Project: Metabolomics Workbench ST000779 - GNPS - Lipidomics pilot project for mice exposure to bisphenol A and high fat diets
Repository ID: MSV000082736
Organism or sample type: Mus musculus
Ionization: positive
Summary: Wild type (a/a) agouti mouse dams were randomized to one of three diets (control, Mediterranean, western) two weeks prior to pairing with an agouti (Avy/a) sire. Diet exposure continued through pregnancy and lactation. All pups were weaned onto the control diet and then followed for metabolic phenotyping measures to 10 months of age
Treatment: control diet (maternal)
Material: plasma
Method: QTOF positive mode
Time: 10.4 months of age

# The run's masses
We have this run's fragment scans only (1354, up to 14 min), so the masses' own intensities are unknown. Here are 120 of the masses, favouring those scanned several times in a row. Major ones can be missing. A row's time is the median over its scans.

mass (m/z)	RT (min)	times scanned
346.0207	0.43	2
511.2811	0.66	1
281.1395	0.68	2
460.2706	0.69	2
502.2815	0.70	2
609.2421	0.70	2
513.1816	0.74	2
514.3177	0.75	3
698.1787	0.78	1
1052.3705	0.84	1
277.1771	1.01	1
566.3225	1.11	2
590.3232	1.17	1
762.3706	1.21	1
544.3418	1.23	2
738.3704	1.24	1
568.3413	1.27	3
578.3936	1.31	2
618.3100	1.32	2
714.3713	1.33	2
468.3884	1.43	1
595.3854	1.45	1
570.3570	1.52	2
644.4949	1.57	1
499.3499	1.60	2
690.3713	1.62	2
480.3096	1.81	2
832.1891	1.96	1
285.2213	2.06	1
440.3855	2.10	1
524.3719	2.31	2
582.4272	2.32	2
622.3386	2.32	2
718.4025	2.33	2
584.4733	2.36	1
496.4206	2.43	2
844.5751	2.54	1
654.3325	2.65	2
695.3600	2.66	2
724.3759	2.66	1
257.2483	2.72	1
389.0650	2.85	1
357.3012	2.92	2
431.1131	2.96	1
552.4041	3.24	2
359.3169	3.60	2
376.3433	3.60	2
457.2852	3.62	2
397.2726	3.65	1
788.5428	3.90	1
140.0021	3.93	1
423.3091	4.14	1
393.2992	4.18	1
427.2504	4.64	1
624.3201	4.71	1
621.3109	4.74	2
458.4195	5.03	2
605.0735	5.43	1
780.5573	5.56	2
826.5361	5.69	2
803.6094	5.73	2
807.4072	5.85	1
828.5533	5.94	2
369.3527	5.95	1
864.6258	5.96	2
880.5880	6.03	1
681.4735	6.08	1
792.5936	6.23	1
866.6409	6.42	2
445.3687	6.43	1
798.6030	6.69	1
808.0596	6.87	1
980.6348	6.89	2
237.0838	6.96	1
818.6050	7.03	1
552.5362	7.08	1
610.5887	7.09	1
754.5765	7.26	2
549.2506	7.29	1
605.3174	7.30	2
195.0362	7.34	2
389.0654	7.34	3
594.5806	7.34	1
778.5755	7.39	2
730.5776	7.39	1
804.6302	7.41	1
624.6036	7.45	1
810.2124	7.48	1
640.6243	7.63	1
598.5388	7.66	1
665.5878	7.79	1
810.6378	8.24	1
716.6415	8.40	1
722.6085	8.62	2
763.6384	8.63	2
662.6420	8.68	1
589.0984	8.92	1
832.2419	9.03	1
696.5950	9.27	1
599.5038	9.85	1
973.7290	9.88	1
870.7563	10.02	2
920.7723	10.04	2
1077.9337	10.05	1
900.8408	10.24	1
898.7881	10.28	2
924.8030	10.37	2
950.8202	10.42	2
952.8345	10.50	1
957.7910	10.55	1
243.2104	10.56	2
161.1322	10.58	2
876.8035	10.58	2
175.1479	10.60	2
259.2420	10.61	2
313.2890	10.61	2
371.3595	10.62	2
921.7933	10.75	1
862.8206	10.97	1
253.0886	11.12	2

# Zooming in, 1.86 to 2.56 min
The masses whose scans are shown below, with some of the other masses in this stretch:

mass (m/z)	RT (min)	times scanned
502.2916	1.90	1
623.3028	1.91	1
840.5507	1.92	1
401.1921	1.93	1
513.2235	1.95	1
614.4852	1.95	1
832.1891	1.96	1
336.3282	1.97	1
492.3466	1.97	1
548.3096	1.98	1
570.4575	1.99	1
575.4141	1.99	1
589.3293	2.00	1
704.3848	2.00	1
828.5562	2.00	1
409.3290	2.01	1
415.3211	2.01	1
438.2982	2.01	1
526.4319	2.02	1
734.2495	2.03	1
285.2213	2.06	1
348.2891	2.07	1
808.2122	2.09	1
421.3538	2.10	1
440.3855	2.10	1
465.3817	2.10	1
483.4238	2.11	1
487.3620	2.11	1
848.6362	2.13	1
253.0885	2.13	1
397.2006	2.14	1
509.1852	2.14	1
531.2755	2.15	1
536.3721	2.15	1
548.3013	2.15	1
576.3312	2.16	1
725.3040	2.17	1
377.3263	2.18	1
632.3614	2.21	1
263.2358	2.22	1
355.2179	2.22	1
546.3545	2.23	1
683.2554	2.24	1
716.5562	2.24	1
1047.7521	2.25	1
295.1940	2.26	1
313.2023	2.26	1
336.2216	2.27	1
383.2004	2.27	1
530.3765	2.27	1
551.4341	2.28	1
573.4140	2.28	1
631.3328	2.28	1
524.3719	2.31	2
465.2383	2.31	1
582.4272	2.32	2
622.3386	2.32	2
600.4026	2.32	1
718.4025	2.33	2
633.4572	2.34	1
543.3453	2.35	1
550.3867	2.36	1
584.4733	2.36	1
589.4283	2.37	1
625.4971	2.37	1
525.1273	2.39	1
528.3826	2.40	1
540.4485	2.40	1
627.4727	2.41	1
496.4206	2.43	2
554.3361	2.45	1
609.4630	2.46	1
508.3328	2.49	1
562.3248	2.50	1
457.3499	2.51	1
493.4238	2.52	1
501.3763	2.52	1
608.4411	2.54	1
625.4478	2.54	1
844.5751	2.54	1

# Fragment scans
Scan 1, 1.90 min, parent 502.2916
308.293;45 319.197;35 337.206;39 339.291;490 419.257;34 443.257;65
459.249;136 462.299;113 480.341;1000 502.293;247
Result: Ion formula probably C23H46NNaO7P+.

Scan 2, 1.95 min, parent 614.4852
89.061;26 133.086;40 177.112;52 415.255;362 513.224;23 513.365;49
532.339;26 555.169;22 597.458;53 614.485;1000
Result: C31H68NO10+; most likely C31H64O10 as [M+NH4]+. No structure assigned. Confidence 0.83.
Structure candidates for C31H64O10 [M+NH4]+, most likely first: CCCCCCCCCCCCCOCCOCCOCCOCCOCCOCCOCCOCCOCCO, p=0.05 | CCCCCCCC(CCCCC)OCCOCCOCCOCCOCCOCCOCCOCCOCCO, p=0.05 | CCCCCCCCCCCC(C)OCCOCCOCCOCCOCCOCCOCCOCCOCCO (in silico), p=0.03 | not listed, p=0.87
Peak assignments: m/z 89.061 C4H9O2+ | m/z 133.086 C6H13O3+ | m/z 177.112 C8H17O4+ | m/z 415.255 C18H39O10+ | m/z 513.365 C25H53O10+ | m/z 597.458 C31H65O10+ (NH3 lost) | m/z 614.485 precursor

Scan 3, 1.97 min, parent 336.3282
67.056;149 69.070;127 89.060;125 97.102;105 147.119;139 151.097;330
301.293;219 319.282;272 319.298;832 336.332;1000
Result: Precursor loses H2O + NH3 to 301.293. Small ions: 97.102 C7H13+, 89.060 C4H9O2+, 69.070 C5H9+. Often a marker: 89.060 (polyethylene glycol unit); isomers are possible. No formula scored well. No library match.

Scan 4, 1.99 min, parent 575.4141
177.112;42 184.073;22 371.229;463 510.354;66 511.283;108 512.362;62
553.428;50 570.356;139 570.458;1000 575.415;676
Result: Ion formula C29H60NaO9+; adduct and structure open. This ion alone may not settle the call. Much of the strong signal is not assigned to this ion.

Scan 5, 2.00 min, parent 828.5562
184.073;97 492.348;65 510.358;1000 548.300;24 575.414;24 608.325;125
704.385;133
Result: C48H79NO8P+; most likely C48H78NO8P as [M+H]+. No structure assigned. Confidence 0.72.
Peak assignments: m/z 184.073 C5H15NO4P+

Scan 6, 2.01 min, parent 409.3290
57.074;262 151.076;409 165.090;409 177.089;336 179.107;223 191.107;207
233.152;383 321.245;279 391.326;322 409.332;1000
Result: Small ions: 151.076 C9H11O2+. No formula scored well. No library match.

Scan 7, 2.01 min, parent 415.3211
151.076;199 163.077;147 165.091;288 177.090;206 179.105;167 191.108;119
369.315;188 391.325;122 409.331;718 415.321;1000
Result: Ion formula probably C27H43O3+.

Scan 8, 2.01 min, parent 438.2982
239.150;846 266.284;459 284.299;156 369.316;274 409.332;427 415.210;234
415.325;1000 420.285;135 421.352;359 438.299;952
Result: Ion formula probably C21H45NO6P+.

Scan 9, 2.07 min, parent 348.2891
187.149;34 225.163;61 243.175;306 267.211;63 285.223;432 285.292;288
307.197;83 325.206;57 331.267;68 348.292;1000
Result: Ion formula probably C22H38NO2+.

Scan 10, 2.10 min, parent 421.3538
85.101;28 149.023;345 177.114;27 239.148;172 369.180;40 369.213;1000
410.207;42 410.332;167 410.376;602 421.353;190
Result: Ion formula probably C23H49O6+. A better scan would help confirm this. Much of the strong signal is not assigned to this ion.

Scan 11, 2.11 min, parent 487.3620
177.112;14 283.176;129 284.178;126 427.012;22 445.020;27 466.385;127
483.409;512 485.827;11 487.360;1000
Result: Ion formula probably C25H52NaO7+. This ion alone may not settle the call.

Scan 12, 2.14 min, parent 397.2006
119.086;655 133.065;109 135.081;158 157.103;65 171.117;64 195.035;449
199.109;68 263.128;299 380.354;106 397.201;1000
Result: Small ions: 171.117 C13H15+, 119.086 C9H11+. No formula scored well. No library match.

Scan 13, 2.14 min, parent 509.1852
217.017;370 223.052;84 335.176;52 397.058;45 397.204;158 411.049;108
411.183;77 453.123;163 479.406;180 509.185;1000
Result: Precursor loses C4H8 to 453.123. No formula scored well. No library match.

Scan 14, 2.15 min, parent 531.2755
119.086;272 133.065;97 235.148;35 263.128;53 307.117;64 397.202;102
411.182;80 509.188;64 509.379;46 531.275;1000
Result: Ion formula probably C33H39O6+. This ion alone may not settle the call. Confidence 0.88.
Peak assignments: m/z 119.086 C9H11+ | m/z 133.065 C9H9O+ | m/z 235.148 C18H19+ | m/z 263.128 C15H19O4+ | m/z 307.117 C16H19O6+ | m/z 397.202 C24H29O5+ | m/z 411.182 C24H27O6+ | m/z 531.275 precursor

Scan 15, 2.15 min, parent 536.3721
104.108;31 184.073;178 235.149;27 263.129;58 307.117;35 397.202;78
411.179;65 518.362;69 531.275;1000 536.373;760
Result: Ion formula C27H55NO7P+; adduct and structure open. Much of the strong signal is not assigned to this ion.

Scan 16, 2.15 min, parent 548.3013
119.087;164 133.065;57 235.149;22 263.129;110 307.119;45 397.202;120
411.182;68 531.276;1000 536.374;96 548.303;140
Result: C33H42NO6+; most likely C33H38O6 as [M+NH4]+. No structure assigned. Confidence 0.90.
Peak assignments: m/z 119.087 C9H11+ | m/z 133.065 C9H9O+ | m/z 263.129 C15H19O4+ | m/z 307.119 C16H19O6+ | m/z 397.202 C24H29O5+ | m/z 411.182 C24H27O6+ | m/z 531.276 C33H39O6+ (NH3 lost) | m/z 548.303 precursor

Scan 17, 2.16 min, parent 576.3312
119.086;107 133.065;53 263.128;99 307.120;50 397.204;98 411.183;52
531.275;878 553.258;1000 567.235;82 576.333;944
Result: Precursor loses C2H7N to 531.275. Small ions: 119.086 C9H11+. No formula scored well. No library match.

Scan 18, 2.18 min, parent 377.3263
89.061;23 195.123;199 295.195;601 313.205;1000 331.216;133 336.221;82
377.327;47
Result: Ion formula probably C21H45O5+. Much of the strong signal is not assigned to this ion.

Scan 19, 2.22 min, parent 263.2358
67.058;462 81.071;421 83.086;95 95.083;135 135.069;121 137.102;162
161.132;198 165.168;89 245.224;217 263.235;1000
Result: Small ions: 161.132 C12H17+, 83.086 C6H11+. No formula scored well. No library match.

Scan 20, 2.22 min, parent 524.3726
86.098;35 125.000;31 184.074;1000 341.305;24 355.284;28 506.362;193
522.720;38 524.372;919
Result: Lipid LPC 18:0 (C26H54NO7P, [M+H]+), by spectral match.
Peak assignments: m/z 184.074 C5H15NO4P+ | m/z 506.362 C26H53NO6P+ (H2O lost) | m/z 524.372 precursor

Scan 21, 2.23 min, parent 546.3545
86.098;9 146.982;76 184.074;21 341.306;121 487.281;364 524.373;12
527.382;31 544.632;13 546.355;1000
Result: Elutes with scan 20, and the two masses fit one molecule, C26H54NO7P, as [M+H]+ there and [M+Na]+ here. Probably LPC 18:0, C26H54NO7P, as [M+Na]+. Confidence 0.74.
Peak assignments: m/z 146.982 C2H5NaO4P+ | m/z 341.306 C21H41O3+ | m/z 487.281 C23H45NaO7P+ (C3H9N lost) | m/z 546.355 precursor

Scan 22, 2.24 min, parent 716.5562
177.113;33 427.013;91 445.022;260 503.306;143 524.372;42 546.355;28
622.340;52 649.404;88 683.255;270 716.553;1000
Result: Ion formula probably C36H78NO12+. A better scan would help confirm this.

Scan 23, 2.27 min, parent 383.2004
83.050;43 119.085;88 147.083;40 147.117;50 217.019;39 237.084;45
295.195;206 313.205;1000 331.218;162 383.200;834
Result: Small ions: 147.117 C11H15+, 119.085 C9H11+. No formula scored well. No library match.

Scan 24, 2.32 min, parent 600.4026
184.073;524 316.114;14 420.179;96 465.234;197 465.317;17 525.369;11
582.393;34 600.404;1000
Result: Ion formula probably C32H59NO7P+. Confidence 0.78. Class: Glycerophospholipids.
Peak assignments: m/z 184.073 C5H15NO4P+ | m/z 582.393 C32H57NO6P+ (H2O lost) | m/z 600.404 precursor

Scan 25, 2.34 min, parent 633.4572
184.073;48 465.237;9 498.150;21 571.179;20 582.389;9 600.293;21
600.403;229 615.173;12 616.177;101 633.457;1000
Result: Ion formula probably C32H66NaO10+. This ion alone may not settle the call.

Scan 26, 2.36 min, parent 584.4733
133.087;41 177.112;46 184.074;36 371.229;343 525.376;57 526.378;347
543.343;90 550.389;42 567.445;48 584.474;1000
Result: Precursor loses NH3 to 567.445. Small ions: 133.087 C6H13O3+. No formula scored well. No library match.

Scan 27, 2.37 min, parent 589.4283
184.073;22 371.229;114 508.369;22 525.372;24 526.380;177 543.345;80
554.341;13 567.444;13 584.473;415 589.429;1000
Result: Ion formula C30H62NaO9+; adduct and structure open. This ion alone may not settle the call.

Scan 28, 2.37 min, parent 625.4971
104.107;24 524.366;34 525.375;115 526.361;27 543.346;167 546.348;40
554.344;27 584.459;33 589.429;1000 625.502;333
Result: Ion formula probably C32H69N2O9+. This ion alone may not settle the call. Much of the strong signal is not assigned to this ion.

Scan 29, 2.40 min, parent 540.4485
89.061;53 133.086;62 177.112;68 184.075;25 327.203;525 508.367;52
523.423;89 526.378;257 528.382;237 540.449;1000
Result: C28H62NO8+; most likely C28H58O8 as [M+NH4]+. No structure assigned. A better scan would help confirm this. Confidence 0.76.
Structure candidates for C28H58O8 [M+NH4]+, most likely first: CCCCCCCCCCCCCCOCCOCCOCCOCCOCCOCCOCCO, p=0.30 | CCCCCCCCCCCCC(C)OCCOCCOCCOCCOCCOCCOCCO (in silico), p=0.04 | not listed, p=0.66
Peak assignments: m/z 327.203 C14H31O8+ | m/z 523.423 C28H59O8+ (NH3 lost) | m/z 540.449 precursor

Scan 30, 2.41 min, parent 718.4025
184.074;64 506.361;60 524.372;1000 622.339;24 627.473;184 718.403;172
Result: Tentative formulas, best first: C35H60NO14+ 0.25. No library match.

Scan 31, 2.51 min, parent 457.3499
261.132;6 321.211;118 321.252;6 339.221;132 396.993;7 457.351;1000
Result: Ion formula probably C24H50NaO6+. A better scan would help confirm this.

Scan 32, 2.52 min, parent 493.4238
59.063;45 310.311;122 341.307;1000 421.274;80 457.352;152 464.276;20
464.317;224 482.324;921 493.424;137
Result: Ion formula probably C26H57N2O6+. This ion alone may not settle the call. Much of the strong signal is not assigned to this ion.

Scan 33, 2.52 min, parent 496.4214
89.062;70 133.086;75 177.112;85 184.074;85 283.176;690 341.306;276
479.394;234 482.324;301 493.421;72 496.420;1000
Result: C26H58NO7+; most likely C26H54O7 as [M+NH4]+. No structure assigned. A better scan would help confirm this. Confidence 0.88.
Structure candidates for C26H54O7 [M+NH4]+, most likely first: 3,6,9,12,15,18-Hexaoxadotriacontan-1-ol, CCCCCCCCCCCCCCOCCOCCOCCOCCOCCOCCO, p=0.35 | not listed, p=0.65
Peak assignments: m/z 283.176 C12H27O7+ | m/z 479.394 C26H55O7+ (NH3 lost) | m/z 496.420 precursor

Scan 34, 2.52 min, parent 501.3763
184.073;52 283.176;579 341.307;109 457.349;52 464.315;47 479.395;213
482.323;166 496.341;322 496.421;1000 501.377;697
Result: Ion formula probably C26H54NaO7+. Much of the strong signal is not assigned to this ion.

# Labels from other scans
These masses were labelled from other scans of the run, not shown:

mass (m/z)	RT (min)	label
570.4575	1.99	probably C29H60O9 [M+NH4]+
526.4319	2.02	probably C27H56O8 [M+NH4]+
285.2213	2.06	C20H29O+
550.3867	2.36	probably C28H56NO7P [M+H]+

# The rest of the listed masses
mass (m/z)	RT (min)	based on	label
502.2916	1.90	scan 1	tentatively C23H46NNaO7P+
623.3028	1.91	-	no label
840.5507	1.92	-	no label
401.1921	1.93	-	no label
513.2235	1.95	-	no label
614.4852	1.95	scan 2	probably C31H64O10 [M+NH4]+
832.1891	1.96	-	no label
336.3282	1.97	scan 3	no label
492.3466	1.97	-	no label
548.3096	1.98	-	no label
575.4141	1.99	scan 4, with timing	probably [M+Na]+ of the molecule that gives 570.4575 (C29H60O9)
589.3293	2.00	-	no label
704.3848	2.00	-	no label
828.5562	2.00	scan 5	probably C48H78NO8P [M+H]+
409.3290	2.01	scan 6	no label
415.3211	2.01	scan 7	tentatively C27H43O3+
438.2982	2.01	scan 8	tentatively C21H45NO6P+
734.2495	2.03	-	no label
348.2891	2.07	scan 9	tentatively C22H38NO2+
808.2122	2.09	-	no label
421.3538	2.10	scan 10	tentatively C23H49O6+ (the spectrum may be mixed)
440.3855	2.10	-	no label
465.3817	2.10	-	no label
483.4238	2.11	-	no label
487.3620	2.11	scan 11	tentatively C25H52NaO7+
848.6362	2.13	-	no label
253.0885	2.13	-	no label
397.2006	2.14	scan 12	no label
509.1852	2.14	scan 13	no label
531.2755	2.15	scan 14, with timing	probably [M+H]+ of the molecule that gives 548.3013 (C33H38O6)
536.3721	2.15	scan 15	probably C27H55NO7P+ (the spectrum may be mixed)
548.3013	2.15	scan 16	probably C33H38O6 [M+NH4]+
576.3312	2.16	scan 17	no label
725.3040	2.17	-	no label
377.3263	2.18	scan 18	tentatively C21H45O5+ (the spectrum may be mixed)
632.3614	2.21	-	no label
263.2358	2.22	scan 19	no label
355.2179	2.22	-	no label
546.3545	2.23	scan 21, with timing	probably [M+Na]+ of the molecule that gives 524.3719 (putatively LPC 18:0)
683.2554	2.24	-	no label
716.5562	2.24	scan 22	tentatively C36H78NO12+
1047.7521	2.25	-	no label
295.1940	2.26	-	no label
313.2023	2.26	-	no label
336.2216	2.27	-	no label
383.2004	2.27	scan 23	no label
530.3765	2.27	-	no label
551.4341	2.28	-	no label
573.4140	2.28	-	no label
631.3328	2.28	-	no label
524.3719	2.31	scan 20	putatively LPC 18:0, C26H54NO7P [M+H]+
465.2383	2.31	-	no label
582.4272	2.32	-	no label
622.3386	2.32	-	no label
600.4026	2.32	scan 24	tentatively C32H59NO7P+
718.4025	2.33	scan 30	no label
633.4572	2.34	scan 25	tentatively C32H66NaO10+
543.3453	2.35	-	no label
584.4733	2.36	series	probably a PEG-type polymer or detergent, one of a series 44.026 Da apart in neutral mass
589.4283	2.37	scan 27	probably C30H62NaO9+
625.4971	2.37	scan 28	tentatively C32H69N2O9+ (the spectrum may be mixed)
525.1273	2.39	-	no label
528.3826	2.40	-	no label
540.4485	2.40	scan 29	probably C28H58O8 [M+NH4]+, in a PEG-type series, so probably a contaminant
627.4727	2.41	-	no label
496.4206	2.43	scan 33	probably C26H54O7 [M+NH4]+, in a PEG-type series, so probably a contaminant
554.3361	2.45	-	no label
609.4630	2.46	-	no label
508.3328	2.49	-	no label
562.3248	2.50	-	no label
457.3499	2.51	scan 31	tentatively C24H50NaO6+
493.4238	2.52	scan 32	tentatively C26H57N2O6+ (the spectrum may be mixed)
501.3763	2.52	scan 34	tentatively C26H54NaO7+ (the spectrum may be mixed)
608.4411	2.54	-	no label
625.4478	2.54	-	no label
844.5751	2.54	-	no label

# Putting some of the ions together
- At 1.99 min, 2 masses probably come from one molecule, C29H60O9: 570.4575 [M+NH4]+ and 575.4141 [M+Na]+.
- At 2.15 min, 2 masses probably come from one molecule, C33H38O6: 548.3013 [M+NH4]+ and 531.2755 [M+H]+.
- At 2.31 min, 2 masses probably come from one molecule, putatively LPC 18:0 (C26H54NO7P): 524.3719 [M+H]+ and 546.3545 [M+Na]+.